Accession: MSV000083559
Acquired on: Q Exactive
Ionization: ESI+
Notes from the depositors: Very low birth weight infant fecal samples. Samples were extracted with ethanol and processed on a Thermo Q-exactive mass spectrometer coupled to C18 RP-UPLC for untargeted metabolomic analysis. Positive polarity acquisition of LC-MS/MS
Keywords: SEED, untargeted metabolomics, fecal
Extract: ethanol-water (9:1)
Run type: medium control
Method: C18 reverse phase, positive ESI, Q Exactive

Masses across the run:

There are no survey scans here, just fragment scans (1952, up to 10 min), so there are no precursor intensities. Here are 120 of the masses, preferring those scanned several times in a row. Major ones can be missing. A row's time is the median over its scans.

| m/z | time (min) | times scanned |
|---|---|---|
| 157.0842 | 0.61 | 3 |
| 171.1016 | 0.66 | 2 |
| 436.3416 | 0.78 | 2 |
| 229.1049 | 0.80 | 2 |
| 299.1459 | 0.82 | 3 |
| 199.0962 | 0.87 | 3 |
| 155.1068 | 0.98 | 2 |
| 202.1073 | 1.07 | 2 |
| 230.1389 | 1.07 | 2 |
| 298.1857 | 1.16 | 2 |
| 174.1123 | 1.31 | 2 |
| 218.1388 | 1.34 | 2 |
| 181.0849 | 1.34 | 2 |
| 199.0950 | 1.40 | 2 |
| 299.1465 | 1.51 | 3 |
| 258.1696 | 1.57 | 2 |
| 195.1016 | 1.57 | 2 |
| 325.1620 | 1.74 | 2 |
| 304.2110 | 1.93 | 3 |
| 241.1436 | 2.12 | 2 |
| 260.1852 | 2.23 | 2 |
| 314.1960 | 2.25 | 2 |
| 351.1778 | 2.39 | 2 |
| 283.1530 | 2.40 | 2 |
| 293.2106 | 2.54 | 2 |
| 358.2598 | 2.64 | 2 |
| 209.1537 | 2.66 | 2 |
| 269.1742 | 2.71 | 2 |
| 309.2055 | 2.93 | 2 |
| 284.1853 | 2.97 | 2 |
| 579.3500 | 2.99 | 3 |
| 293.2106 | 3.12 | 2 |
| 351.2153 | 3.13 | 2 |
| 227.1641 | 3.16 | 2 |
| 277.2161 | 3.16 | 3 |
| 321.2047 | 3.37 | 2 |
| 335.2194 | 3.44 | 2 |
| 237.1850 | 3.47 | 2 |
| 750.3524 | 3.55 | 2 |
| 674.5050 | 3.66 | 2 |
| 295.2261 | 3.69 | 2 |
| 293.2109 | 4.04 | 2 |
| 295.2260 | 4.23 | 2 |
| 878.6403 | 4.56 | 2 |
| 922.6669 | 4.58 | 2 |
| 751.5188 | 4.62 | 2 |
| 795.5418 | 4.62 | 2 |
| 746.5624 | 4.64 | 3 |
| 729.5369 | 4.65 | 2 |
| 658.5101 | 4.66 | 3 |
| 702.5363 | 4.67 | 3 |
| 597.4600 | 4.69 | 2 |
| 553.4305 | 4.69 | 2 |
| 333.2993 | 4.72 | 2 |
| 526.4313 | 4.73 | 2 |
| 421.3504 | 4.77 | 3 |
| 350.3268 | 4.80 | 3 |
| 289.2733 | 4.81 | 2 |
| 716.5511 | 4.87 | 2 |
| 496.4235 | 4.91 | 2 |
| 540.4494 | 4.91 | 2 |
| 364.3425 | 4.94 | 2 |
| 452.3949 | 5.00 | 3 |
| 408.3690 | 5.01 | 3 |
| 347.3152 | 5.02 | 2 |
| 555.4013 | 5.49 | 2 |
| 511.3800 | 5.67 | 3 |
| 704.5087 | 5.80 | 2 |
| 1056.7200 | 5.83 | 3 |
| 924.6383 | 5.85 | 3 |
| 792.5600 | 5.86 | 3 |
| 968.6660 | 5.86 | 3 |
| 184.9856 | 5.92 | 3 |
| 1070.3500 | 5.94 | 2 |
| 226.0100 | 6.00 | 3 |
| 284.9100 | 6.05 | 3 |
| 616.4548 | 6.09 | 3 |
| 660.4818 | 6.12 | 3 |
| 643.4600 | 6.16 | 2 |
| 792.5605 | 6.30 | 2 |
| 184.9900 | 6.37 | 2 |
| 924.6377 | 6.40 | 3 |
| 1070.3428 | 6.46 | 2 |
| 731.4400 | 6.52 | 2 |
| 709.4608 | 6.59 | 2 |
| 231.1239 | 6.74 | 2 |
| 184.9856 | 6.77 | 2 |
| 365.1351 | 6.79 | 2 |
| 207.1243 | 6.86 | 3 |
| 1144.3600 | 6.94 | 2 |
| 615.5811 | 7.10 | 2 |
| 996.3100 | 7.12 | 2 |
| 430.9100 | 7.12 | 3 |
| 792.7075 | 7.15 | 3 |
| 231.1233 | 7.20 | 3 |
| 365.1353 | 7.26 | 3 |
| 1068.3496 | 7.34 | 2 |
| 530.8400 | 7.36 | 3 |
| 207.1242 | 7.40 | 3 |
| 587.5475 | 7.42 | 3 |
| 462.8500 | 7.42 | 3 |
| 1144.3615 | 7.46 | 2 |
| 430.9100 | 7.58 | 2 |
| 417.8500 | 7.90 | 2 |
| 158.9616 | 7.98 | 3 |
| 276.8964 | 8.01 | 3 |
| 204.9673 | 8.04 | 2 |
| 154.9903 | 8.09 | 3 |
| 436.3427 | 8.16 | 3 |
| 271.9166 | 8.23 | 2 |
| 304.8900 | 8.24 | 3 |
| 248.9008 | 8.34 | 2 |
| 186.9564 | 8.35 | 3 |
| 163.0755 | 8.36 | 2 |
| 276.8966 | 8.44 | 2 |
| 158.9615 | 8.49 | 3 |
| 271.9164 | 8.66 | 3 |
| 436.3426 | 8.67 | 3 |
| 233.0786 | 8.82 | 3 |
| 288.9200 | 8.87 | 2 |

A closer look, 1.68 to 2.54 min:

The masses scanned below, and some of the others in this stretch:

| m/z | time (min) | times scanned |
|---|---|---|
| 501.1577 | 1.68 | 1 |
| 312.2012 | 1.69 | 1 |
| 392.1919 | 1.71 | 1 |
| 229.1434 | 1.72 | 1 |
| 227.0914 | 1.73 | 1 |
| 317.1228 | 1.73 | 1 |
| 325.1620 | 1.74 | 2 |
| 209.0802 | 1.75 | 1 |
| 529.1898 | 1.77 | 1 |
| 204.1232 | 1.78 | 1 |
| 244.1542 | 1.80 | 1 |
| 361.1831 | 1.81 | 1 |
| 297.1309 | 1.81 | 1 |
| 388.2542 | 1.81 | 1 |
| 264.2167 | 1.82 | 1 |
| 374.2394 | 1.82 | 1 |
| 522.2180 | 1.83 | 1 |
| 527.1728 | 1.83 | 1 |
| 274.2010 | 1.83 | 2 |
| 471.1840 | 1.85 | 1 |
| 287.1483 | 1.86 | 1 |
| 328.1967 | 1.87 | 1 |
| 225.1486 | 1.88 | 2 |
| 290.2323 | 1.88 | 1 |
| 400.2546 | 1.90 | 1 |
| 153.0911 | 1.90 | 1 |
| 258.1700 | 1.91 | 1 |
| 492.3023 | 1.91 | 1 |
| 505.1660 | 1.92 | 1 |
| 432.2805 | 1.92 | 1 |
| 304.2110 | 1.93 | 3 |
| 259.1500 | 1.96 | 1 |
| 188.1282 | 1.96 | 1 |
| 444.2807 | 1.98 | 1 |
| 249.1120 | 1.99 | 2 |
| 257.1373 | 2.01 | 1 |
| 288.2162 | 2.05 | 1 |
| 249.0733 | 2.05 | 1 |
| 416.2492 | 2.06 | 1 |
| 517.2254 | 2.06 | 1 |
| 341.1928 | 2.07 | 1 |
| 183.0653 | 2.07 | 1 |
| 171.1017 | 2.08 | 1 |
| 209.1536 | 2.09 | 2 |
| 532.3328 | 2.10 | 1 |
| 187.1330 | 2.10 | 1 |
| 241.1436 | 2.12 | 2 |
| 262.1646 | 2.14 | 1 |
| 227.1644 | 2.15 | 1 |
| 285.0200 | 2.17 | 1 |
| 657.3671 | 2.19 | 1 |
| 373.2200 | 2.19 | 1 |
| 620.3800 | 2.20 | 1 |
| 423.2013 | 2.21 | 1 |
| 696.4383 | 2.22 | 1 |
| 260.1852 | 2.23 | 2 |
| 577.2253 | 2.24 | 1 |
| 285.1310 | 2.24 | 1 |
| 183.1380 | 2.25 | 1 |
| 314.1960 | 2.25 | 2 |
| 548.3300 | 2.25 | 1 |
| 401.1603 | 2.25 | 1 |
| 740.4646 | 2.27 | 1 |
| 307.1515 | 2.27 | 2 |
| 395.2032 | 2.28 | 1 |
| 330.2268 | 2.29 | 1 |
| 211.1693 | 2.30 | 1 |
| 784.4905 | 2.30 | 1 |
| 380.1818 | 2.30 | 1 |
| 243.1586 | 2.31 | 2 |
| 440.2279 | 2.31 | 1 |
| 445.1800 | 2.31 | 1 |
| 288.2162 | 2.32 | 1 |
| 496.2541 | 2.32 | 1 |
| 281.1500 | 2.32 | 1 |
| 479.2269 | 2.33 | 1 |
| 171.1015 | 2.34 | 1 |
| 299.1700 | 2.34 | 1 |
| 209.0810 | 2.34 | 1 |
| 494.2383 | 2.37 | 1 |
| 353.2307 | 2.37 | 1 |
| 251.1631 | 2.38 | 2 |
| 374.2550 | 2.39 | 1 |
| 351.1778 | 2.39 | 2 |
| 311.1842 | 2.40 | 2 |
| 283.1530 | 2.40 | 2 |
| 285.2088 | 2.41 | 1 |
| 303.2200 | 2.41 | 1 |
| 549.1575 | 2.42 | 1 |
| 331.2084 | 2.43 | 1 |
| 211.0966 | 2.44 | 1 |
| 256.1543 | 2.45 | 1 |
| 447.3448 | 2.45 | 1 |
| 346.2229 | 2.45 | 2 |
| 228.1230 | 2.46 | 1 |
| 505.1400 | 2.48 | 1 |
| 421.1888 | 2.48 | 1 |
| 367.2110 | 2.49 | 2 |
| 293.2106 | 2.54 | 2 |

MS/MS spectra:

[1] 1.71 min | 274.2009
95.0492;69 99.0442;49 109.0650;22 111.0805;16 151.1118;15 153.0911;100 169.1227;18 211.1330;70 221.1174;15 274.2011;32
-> Ion formula probably C14H28NO4+.
Peaks: 274.2011 C14H28NO4+ precursor; 211.1330 C12H19O3+; 169.1227 C10H17O2+; 111.0805 C7H11O+; 109.0650 C7H9O+; 99.0442 C5H7O2+; 95.0492 C6H7O+

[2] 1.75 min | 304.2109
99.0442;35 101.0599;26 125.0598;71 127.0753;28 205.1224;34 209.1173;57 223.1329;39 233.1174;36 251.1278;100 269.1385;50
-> Ion formula probably C15H30NO5+. This ion alone may not settle the call.
Peaks: 223.1329 C13H19O3+; 209.1173 C12H17O3+; 205.1224 C13H17O2+; 127.0753 C7H11O2+; 125.0598 C7H9O2+; 101.0599 C5H9O2+; 99.0442 C5H7O2+

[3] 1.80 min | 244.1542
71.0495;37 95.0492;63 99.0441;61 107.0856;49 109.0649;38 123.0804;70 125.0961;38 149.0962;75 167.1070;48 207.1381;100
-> C12H22NO4+; most likely C12H18O4 as [M+NH4]+. No structure assigned.
Peaks: 167.1070 C10H15O2+ loss of C2H7NO2; 149.0962 C10H13O+; 125.0961 C8H13O+; 123.0804 C8H11O+; 109.0649 C7H9O+; 107.0856 C8H11+; 99.0441 C5H7O2+; 95.0492 C6H7O+; 71.0495 C4H7O+

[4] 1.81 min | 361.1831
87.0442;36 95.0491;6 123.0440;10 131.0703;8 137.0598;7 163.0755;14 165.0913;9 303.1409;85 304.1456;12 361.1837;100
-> By mass alone: 87.0442 C4H7O2+. Formula: undetermined. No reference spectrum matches.

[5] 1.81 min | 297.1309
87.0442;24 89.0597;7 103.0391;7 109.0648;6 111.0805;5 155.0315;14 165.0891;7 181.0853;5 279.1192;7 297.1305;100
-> C13H22NaO6+; most likely C13H22O6 as [M+Na]+. No structure assigned.
Peaks: 297.1305 C13H22NaO6+ precursor; 279.1192 C13H20NaO5+ loss of H2O; 181.0853 C10H13O3+; 165.0891 C8H14NaO2+; 155.0315 C5H8NaO4+; 111.0805 C7H11O+; 109.0648 C7H9O+; 103.0391 C4H7O3+; 89.0597 C4H9O2+; 87.0442 C4H7O2+

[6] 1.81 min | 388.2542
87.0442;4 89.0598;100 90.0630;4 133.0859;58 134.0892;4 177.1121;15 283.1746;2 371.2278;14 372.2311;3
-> [M+NH4]+ of C16H34O9, probably Octaethylene glycol, OCCOCCOCCOCCOCCOCCOCCOCCO.
Ranked candidates for C16H34O9 [M+NH4]+: Octaethylene glycol, OCCOCCOCCOCCOCCOCCOCCOCCO 0.90; other 0.10
Peaks: 371.2278 C16H35O9+ loss of NH3; 177.1121 C8H17O4+; 133.0859 C6H13O3+; 89.0598 C4H9O2+

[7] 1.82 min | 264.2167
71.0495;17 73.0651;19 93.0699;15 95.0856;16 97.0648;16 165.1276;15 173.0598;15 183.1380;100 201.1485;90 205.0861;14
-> C13H30NO4+; most likely C13H26O4 as [M+NH4]+. No structure assigned.
Peaks: 201.1485 C11H21O3+; 183.1380 C11H19O2+; 165.1276 C11H17O+; 97.0648 C6H9O+; 95.0856 C7H11+; 93.0699 C7H9+; 73.0651 C4H9O+; 71.0495 C4H7O+

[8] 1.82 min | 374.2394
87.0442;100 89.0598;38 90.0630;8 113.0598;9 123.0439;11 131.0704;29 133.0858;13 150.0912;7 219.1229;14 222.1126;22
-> Ion formula probably C15H36NO9+. A better scan would help confirm this.
Peaks: 150.0912 C9H12NO+; 133.0858 C6H13O3+; 131.0704 C6H11O3+; 123.0439 C7H7O2+; 113.0598 C6H9O2+; 89.0598 C4H9O2+; 87.0442 C4H7O2+

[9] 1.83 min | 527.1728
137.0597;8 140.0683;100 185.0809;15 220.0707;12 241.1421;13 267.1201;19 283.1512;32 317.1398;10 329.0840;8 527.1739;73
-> Ion formula probably C22H32NaO13+.

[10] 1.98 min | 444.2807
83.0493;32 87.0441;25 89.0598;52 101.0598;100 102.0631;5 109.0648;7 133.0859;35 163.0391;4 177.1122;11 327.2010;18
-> C19H42NO10+; most likely C19H38O10 as [M+NH4]+. No structure assigned.
Peaks: 327.2010 C14H31O8+; 177.1122 C8H17O4+; 163.0391 C9H7O3+; 133.0859 C6H13O3+; 109.0648 C7H9O+; 101.0598 C5H9O2+; 89.0598 C4H9O2+; 87.0441 C4H7O2+; 83.0493 C5H7O+

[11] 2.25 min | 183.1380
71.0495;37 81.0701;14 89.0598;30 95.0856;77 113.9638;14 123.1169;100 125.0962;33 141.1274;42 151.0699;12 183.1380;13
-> C11H19O2+; most likely C11H18O2 as [M+H]+. No structure assigned.
Peaks: 183.1380 C11H19O2+ precursor; 141.1274 C9H17O+ loss of C2H2O; 125.0962 C8H13O+ loss of C3H6O; 123.1169 C9H15+ loss of C2H4O2; 95.0856 C7H11+ loss of C4H8O2; 81.0701 C6H9+; 71.0495 C4H7O+

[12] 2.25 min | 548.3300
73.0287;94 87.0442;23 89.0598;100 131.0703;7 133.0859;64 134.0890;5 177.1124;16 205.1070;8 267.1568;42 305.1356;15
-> C23H50NO13+; most likely C23H46O13 as [M+NH4]+. No structure assigned.
Ranked candidates for C23H46O13 [M+NH4]+: O=C(O)CCOCCOCCOCCOCCOCCOCCOCCOCCOCCOCCO 0.24; COC(=O)COCCOCCOCCOCCOCCOCCOCCOCCOCCOCCO 0.19; other 0.57
Peaks: 205.1070 C9H17O5+; 177.1124 C8H17O4+; 133.0859 C6H13O3+; 131.0703 C6H11O3+; 89.0598 C4H9O2+; 87.0442 C4H7O2+; 73.0287 C3H5O2+

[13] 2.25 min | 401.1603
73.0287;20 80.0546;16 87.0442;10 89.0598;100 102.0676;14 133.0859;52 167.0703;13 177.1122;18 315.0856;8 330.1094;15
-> Likely calcium adduct ion: CaC16H29N2O7+.

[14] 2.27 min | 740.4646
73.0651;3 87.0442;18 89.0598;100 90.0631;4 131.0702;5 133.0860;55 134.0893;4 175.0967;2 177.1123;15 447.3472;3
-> [M+NH4]+ of C32H66O17, probably HO-PEG16-OH, OCCOCCOCCOCCOCCOCCOCCOCCOCCOCCOCCOCCOCCOCCOCCOCCO.
Ranked candidates for C32H66O17 [M+NH4]+: HO-PEG16-OH, OCCOCCOCCOCCOCCOCCOCCOCCOCCOCCOCCOCCOCCOCCOCCOCCO 0.84; other 0.16
Peaks: 177.1123 C8H17O4+; 133.0860 C6H13O3+; 131.0702 C6H11O3+; 89.0598 C4H9O2+; 87.0442 C4H7O2+

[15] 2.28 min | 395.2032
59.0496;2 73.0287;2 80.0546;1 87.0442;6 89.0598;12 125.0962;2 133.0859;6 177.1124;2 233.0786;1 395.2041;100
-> C19H32NaO7+; most likely C19H32O7 as [M+Na]+. No structure assigned. This ion alone may not settle the call.
Peaks: 395.2041 C19H32NaO7+ precursor; 233.0786 C11H14NaO4+; 177.1124 C8H17O4+; 133.0859 C6H13O3+; 125.0962 C8H13O+; 89.0598 C4H9O2+; 87.0442 C4H7O2+; 73.0287 C3H5O2+; 59.0496 C3H7O+

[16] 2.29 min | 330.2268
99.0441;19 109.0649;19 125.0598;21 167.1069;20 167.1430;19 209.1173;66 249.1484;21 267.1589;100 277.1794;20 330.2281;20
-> C17H32NO5+; most likely C17H28O5 as [M+NH4]+. No structure assigned.
Ranked candidates for C17H28O5 [M+NH4]+: Arteether, CCOC1OC2OC3(C)CCC4C(C)CCC(C1C)C24OO3 0.19; CCOC1OC(OC(C)=O)C23OCCC2C(C)CCC3C1C 0.04; other 0.77
Peaks: 330.2281 C17H32NO5+ precursor; 277.1794 C17H25O3+ loss of 2 H2O + NH3; 267.1589 C15H23O4+; 249.1484 C15H21O3+; 167.1430 C11H19O+; 167.1069 C10H15O2+; 125.0598 C7H9O2+; 109.0649 C7H9O+; 99.0441 C5H7O2+

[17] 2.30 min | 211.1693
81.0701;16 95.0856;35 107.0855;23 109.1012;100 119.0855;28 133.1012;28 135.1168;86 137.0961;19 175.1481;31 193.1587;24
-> C13H23O2+; most likely C13H22O2 as [M+H]+. No structure assigned.
Peaks: 193.1587 C13H21O+ loss of H2O; 175.1481 C13H19+ loss of 2 H2O; 137.0961 C9H13O+ loss of C4H10O; 135.1168 C10H15+ loss of C3H8O2; 133.1012 C10H13+; 109.1012 C8H13+; 107.0855 C8H11+; 95.0856 C7H11+; 81.0701 C6H9+

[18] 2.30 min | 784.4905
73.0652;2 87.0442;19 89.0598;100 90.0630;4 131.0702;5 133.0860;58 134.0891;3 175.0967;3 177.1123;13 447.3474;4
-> [M+NH4]+ of C34H70O18, probably HO-PEG17-OH, OCCOCCOCCOCCOCCOCCOCCOCCOCCOCCOCCOCCOCCOCCOCCOCCOCCO. Class: Organooxygen compounds.
Ranked candidates for C34H70O18 [M+NH4]+: HO-PEG17-OH, OCCOCCOCCOCCOCCOCCOCCOCCOCCOCCOCCOCCOCCOCCOCCOCCOCCO 0.87; other 0.13
Peaks: 177.1123 C8H17O4+; 133.0860 C6H13O3+; 131.0702 C6H11O3+; 89.0598 C4H9O2+; 87.0442 C4H7O2+

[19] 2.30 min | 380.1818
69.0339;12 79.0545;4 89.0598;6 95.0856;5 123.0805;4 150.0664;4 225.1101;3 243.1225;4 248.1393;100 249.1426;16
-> [M+H]+ of C18H25N3O6, probably CCCCCC(=O)Cc1cnc2ccn(C3OC(CO)C(O)C3O)c(=O)n12. Class: Pyrimidine nucleosides.
Ranked candidates for C18H25N3O6 [M+H]+: CCCCCC(=O)Cc1cnc2ccn(C3OC(CO)C(O)C3O)c(=O)n12 0.72; other 0.28
Peaks: 248.1393 C13H18N3O2+; 243.1225 C12H19O5+; 150.0664 C7H8N3O+; 95.0856 C7H11+; 89.0598 C4H9O2+; 69.0339 C4H5O+

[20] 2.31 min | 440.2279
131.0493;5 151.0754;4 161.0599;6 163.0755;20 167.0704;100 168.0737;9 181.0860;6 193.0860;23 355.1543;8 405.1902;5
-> [M+NH4]+ of C22H30O8; best candidate, uncertain: 5,5'-Dimethoxysecoisolariciresinol, COc1cc(CC(CO)C(CO)Cc2cc(OC)c(O)c(OC)c2)cc(OC)c1O.
Ranked candidates for C22H30O8 [M+NH4]+: 5,5'-Dimethoxysecoisolariciresinol, COc1cc(CC(CO)C(CO)Cc2cc(OC)c(O)c(OC)c2)cc(OC)c1O 0.53; other 0.47
Peaks: 405.1902 C22H29O7+ loss of H2O + NH3; 355.1543 C21H23O5+; 193.0860 C11H13O3+; 181.0860 C10H13O3+; 167.0704 C9H11O3+; 163.0755 C10H11O2+; 161.0599 C10H9O2+; 151.0754 C9H11O2+; 131.0493 C9H7O+

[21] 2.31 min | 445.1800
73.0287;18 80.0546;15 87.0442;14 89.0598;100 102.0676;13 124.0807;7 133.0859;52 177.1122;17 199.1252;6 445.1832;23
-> Appears at about the same time as scan 20, and together they fit one molecule, C22H30O8, as [M+NH4]+ there and [M+Na]+ here. Going by this scan only: By mass alone: 89.0598 C4H9O2+, 87.0442 C4H7O2+, 73.0287 C3H5O2+. Commonly read as 89.0598 (polyethylene glycol unit), though other structures fit. Formula: undetermined. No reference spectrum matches.

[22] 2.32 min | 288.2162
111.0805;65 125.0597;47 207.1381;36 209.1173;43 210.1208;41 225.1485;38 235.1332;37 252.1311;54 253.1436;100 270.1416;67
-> Ion formula C15H30NO4+; adduct and structure open. A better scan would help confirm this.
Peaks: 225.1485 C13H21O3+; 207.1381 C13H19O2+; 125.0597 C7H9O2+; 111.0805 C7H11O+

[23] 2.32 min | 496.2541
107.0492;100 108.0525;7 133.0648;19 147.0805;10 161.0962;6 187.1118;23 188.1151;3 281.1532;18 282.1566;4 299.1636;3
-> Tentatively OCC1OC(OC(CCc2ccc(O)cc2)CC(O)CCc2ccc(O)cc2)C(O)C(O)C1O or a related isomer (C25H34O9, [M+NH4]+).
Peaks: 187.1118 C13H15O+; 161.0962 C11H13O+; 147.0805 C10H11O+; 133.0648 C9H9O+; 107.0492 C7H7O+

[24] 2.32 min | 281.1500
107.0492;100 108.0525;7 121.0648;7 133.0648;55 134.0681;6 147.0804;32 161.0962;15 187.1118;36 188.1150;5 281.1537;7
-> Formula candidates: C14H21N2O4+, score 0.58. If right, neutral C14H20N2O4, [M+H]+. Under C14H21N2O4+: peaks explained: 187.1118 C13H15O+, 161.0962 C11H13O+, 147.0804 C10H11O+, 133.0648 C9H9O+, 121.0648 C8H9O+, 107.0492 C7H7O+. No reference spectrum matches.

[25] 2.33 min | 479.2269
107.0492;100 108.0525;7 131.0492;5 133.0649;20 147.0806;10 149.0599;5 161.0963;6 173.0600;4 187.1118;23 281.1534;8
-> Elutes with scan 23, and together they fit one molecule, C25H34O9, as [M+NH4]+ there and [M+H]+ here. Tentatively OCC1OC(OC(CCc2ccc(O)cc2)CC(O)CCc2ccc(O)cc2)C(O)C(O)C1O or a related isomer (C25H34O9, [M+H]+).
Ranked candidates for C25H34O9 [M+H]+: OCC1OC(OC(CCc2ccc(O)cc2)CC(O)CCc2ccc(O)cc2)C(O)C(O)C1O 0.24; other 0.76
Peaks: 281.1534 C19H21O2+; 187.1118 C13H15O+; 173.0600 C11H9O2+; 161.0963 C11H13O+; 149.0599 C9H9O2+; 147.0806 C10H11O+; 133.0649 C9H9O+; 131.0492 C9H7O+; 107.0492 C7H7O+

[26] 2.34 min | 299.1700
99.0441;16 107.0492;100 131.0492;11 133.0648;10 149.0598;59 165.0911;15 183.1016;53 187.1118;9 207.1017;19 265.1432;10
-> Formula candidates: C12H27O8+, score 0.23. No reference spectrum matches.

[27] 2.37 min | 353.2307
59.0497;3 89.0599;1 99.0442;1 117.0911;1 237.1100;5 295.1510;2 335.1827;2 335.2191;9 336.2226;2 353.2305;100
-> Ion formula probably C20H33O5+.

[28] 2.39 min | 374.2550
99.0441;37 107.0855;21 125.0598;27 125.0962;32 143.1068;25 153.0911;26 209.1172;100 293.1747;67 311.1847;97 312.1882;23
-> C19H36NO6+; most likely C19H32O6 as [M+NH4]+. No structure assigned.
Peaks: 311.1847 C17H27O5+; 293.1747 C17H25O4+; 153.0911 C9H13O2+; 143.1068 C8H15O2+; 125.0962 C8H13O+; 125.0598 C7H9O2+; 107.0855 C8H11+; 99.0441 C5H7O2+

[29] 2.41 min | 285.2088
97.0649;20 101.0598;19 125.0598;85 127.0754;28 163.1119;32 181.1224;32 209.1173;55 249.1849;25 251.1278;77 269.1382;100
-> Formula: undetermined. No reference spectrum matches.

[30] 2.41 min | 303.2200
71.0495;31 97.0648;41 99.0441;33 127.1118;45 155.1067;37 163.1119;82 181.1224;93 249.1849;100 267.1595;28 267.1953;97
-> By mass alone: 71.0495 C4H7O+. Formula: undetermined. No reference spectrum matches.

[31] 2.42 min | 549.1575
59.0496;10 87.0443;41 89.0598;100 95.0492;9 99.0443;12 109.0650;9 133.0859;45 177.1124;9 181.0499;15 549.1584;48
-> C24H30NaO13+; most likely C24H30O13 as [M+Na]+. No structure assigned.
Peaks: 549.1584 C24H30NaO13+ precursor; 181.0499 C9H9O4+; 177.1124 C8H17O4+; 133.0859 C6H13O3+; 109.0650 C7H9O+; 99.0443 C5H7O2+; 95.0492 C6H7O+; 89.0598 C4H9O2+; 87.0443 C4H7O2+; 59.0496 C3H7O+

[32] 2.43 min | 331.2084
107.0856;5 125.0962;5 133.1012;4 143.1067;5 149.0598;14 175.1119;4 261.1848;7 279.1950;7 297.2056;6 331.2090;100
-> C15H32NaO6+; most likely C15H32O6 as [M+Na]+. No structure assigned. This ion alone may not settle the call.
Peaks: 331.2090 C15H32NaO6+ precursor; 175.1119 C12H15O+; 143.1067 C8H15O2+; 133.1012 C10H13+; 125.0962 C8H13O+; 107.0856 C8H11+

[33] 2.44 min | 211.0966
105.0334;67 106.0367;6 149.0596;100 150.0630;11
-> Tentatively 2-(2-Hydroxyethoxy)ethyl benzoate, O=C(OCCOCCO)c1ccccc1 or a related isomer (C11H14O4, [M+H]+).
Ranked candidates for C11H14O4 [M+H]+: 2-(2-Hydroxyethoxy)ethyl benzoate, O=C(OCCOCCO)c1ccccc1 0.44; other 0.56
Peaks: 149.0596 C9H9O2+ loss of C2H6O2; 105.0334 C7H5O+

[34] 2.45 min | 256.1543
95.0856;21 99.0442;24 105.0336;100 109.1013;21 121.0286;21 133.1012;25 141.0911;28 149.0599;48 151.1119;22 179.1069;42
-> C13H22NO4+; most likely C13H18O4 as [M+NH4]+. No structure assigned.
Peaks: 179.1069 C11H15O2+ loss of C2H7NO2; 151.1119 C10H15O+; 141.0911 C8H13O2+; 133.1012 C10H13+; 121.0286 C7H5O2+; 109.1013 C8H13+; 105.0336 C7H5O+; 99.0442 C5H7O2+; 95.0856 C7H11+

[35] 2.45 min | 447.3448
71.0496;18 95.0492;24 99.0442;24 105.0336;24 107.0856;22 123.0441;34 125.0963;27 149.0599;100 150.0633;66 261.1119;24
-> By mass alone: 107.0856 C8H11+, 71.0496 C4H7O+. Formula: undetermined. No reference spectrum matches.

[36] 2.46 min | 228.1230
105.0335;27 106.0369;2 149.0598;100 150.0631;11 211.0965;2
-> [M+NH4]+ of C11H14O4, probably 2-(2-Hydroxyethoxy)ethyl benzoate, O=C(OCCOCCO)c1ccccc1.
Ranked candidates for C11H14O4 [M+NH4]+: 2-(2-Hydroxyethoxy)ethyl benzoate, O=C(OCCOCCO)c1ccccc1 0.82; other 0.18
Peaks: 149.0598 C9H9O2+; 105.0335 C7H5O+ benzoyl

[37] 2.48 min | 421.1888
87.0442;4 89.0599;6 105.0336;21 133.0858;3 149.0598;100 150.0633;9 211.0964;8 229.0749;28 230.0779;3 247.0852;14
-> Appears at about the same time as scan 36, and together they fit one molecule, C11H14O4, as [M+NH4]+ there and [2M+H]+ here. That would make the ion C22H29O8+.
Peaks: 211.0964 C11H15O4+; 149.0598 C9H9O2+; 105.0336 C7H5O+; 89.0599 C4H9O2+; 87.0442 C4H7O2+

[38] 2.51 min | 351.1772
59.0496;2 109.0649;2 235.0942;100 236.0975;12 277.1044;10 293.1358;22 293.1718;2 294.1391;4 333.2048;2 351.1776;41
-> C17H28NaO6+; most likely C17H28O6 as [M+Na]+. No structure assigned.
Peaks: 351.1776 C17H28NaO6+ precursor; 293.1358 C14H22NaO5+ loss of C3H6O; 277.1044 C13H18NaO5+ loss of C4H10O; 235.0942 C11H16NaO4+

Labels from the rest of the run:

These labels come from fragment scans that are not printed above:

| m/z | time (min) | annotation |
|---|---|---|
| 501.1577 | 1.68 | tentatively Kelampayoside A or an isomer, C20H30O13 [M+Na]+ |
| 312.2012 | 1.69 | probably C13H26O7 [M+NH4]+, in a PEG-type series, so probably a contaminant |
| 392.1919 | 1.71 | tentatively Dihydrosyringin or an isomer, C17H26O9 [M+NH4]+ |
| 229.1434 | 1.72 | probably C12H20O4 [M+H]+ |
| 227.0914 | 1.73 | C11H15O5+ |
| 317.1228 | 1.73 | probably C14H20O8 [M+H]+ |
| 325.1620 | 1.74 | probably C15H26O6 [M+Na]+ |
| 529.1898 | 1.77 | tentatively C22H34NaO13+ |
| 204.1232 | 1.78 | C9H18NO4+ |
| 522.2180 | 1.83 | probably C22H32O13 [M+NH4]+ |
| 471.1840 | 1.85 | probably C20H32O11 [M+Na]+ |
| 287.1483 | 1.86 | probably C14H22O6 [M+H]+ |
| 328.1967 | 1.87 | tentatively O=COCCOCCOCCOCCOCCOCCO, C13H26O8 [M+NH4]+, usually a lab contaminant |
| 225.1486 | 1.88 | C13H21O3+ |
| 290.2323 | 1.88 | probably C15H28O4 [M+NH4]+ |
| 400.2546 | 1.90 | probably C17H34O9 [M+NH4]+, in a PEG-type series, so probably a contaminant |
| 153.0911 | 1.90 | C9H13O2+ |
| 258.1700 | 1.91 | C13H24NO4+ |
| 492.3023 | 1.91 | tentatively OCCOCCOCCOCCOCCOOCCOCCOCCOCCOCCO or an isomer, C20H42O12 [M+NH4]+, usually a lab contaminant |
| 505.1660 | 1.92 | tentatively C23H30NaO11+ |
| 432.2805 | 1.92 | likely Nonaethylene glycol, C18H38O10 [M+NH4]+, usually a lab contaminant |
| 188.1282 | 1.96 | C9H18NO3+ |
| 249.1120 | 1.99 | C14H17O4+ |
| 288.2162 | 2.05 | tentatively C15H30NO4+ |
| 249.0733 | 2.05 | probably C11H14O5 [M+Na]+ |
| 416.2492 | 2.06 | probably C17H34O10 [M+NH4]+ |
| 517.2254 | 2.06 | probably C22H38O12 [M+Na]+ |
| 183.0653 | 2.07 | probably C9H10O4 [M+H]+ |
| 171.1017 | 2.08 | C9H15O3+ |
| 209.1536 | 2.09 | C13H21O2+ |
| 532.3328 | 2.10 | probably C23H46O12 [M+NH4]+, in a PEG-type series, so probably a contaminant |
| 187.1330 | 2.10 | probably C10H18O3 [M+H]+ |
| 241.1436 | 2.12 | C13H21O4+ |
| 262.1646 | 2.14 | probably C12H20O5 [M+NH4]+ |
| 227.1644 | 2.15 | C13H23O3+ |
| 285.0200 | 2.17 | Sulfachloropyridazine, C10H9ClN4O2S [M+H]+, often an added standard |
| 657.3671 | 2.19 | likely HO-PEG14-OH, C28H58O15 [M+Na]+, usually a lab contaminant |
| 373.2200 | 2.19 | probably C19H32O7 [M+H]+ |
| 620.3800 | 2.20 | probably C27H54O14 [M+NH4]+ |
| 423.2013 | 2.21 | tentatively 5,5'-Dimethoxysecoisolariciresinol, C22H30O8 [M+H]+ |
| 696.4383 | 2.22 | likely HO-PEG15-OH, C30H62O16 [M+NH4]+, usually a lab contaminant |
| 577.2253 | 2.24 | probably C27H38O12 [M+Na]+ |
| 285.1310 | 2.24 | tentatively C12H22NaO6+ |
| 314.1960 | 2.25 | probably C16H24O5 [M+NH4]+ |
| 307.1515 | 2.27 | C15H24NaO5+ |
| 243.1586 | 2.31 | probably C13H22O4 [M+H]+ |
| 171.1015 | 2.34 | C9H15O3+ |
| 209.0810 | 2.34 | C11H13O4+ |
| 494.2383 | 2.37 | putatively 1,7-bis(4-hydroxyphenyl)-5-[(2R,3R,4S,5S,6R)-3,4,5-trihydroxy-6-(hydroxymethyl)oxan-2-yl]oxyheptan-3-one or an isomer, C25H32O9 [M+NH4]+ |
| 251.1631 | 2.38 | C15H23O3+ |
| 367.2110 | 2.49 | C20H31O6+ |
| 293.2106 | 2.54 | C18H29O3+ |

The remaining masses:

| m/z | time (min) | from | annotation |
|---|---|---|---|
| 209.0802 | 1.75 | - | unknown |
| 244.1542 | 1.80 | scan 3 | probably C12H18O4 [M+NH4]+ |
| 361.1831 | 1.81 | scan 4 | unknown |
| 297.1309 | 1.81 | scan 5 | probably C13H22O6 [M+Na]+ |
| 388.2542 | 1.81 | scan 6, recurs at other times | likely Octaethylene glycol, C16H34O9 [M+NH4]+, usually a lab contaminant (perhaps background, or a peak's tail) |
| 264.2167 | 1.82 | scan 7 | probably C13H26O4 [M+NH4]+ |
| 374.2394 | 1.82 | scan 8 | tentatively C15H36NO9+ |
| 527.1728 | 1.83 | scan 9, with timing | probably [M+Na]+ of the molecule that gives 522.2180 (C22H32O13) |
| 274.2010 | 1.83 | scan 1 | tentatively C14H28NO4+ |
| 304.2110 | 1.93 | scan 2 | tentatively C15H30NO5+ |
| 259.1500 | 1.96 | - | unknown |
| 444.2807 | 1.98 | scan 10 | probably C19H38O10 [M+NH4]+, in a PEG-type series, so probably a contaminant |
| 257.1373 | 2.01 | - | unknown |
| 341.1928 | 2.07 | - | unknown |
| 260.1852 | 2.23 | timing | probably [M+NH4]+ of the molecule that gives 243.1586 (C13H22O4) |
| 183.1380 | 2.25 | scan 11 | probably C11H18O2 [M+H]+ |
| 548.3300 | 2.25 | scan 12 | probably C23H46O13 [M+NH4]+ |
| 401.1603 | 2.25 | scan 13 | probably a calcium adduct ion |
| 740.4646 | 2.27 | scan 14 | likely HO-PEG16-OH, C32H66O17 [M+NH4]+, usually a lab contaminant |
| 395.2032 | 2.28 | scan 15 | probably C19H32O7 [M+Na]+ |
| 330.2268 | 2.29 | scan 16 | probably C17H28O5 [M+NH4]+ |
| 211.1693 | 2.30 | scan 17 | probably C13H22O2 [M+H]+ |
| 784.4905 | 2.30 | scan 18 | likely HO-PEG17-OH, C34H70O18 [M+NH4]+, usually a lab contaminant |
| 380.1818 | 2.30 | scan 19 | likely CCCCCC(=O)Cc1cnc2ccn(C3OC(CO)C(O)C3O)c(=O)n12, C18H25N3O6 [M+H]+ |
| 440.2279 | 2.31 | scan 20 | tentatively 5,5'-Dimethoxysecoisolariciresinol, C22H30O8 [M+NH4]+ |
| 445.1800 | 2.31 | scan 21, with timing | probably [M+Na]+ of the molecule that gives 440.2279 (tentatively 5,5'-Dimethoxysecoisolariciresinol) |
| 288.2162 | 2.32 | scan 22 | probably C15H30NO4+ |
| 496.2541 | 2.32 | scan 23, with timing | probably [M+NH4]+ of the molecule that gives 479.2269 (C25H34O9) |
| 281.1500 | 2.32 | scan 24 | unknown |
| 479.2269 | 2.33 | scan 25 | tentatively OCC1OC(OC(CCc2ccc(O)cc2)CC(O)CCc2ccc(O)cc2)C(O)C(O)C1O or an isomer, C25H34O9 [M+H]+ |
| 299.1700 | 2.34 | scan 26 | unknown |
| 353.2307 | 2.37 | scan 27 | tentatively C20H33O5+ |
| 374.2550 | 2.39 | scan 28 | probably C19H32O6 [M+NH4]+ |
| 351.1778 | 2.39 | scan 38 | probably C17H28O6 [M+Na]+ |
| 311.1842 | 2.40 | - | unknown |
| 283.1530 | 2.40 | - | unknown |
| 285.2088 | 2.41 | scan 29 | unknown |
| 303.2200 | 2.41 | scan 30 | unknown |
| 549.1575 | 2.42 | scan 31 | probably C24H30O13 [M+Na]+ |
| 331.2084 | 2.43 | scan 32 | probably C15H32O6 [M+Na]+ |
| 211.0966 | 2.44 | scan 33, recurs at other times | tentatively 2-(2-Hydroxyethoxy)ethyl benzoate or an isomer, C11H14O4 [M+H]+, usually a lab contaminant (perhaps background, or a peak's tail) |
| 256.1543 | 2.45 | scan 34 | probably C13H18O4 [M+NH4]+ |
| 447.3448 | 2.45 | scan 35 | unknown |
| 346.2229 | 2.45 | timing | probably [M+NH4]+ of the molecule that gives 351.1778 (C17H28O6) |
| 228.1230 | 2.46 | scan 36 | likely 2-(2-Hydroxyethoxy)ethyl benzoate, C11H14O4 [M+NH4]+, usually a lab contaminant |
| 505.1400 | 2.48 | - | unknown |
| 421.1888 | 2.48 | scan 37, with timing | probably [2M+H]+ of the molecule that gives 228.1230 (likely 2-(2-Hydroxyethoxy)ethyl benzoate), usually a lab contaminant |

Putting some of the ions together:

- At 1.83 min, 2 masses probably come from one molecule, C22H32O13: 522.2180 [M+NH4]+ and 527.1728 [M+Na]+.
- At 2.31 min, 2 masses probably come from one molecule, C13H22O4: 243.1586 [M+H]+ and 260.1852 [M+NH4]+.
- At 2.31 min, 2 masses probably come from one molecule, tentatively 5,5'-Dimethoxysecoisolariciresinol (C22H30O8): 440.2279 [M+NH4]+ and 445.1800 [M+Na]+.
- At 2.33 min, 2 masses probably come from one molecule, tentatively OCC1OC(OC(CCc2ccc(O)cc2)CC(O)CCc2ccc(O)cc2)C(O)C(O)C1O or an isomer (C25H34O9): 479.2269 [M+H]+ and 496.2541 [M+NH4]+.
- At 2.39 min, 2 masses probably come from one molecule, C17H28O6: 351.1778 [M+Na]+ and 346.2229 [M+NH4]+.
- At 2.46 min, 2 masses probably come from one molecule, likely 2-(2-Hydroxyethoxy)ethyl benzoate (C11H14O4), usually a lab contaminant: 228.1230 [M+NH4]+ and 421.1888 [2M+H]+.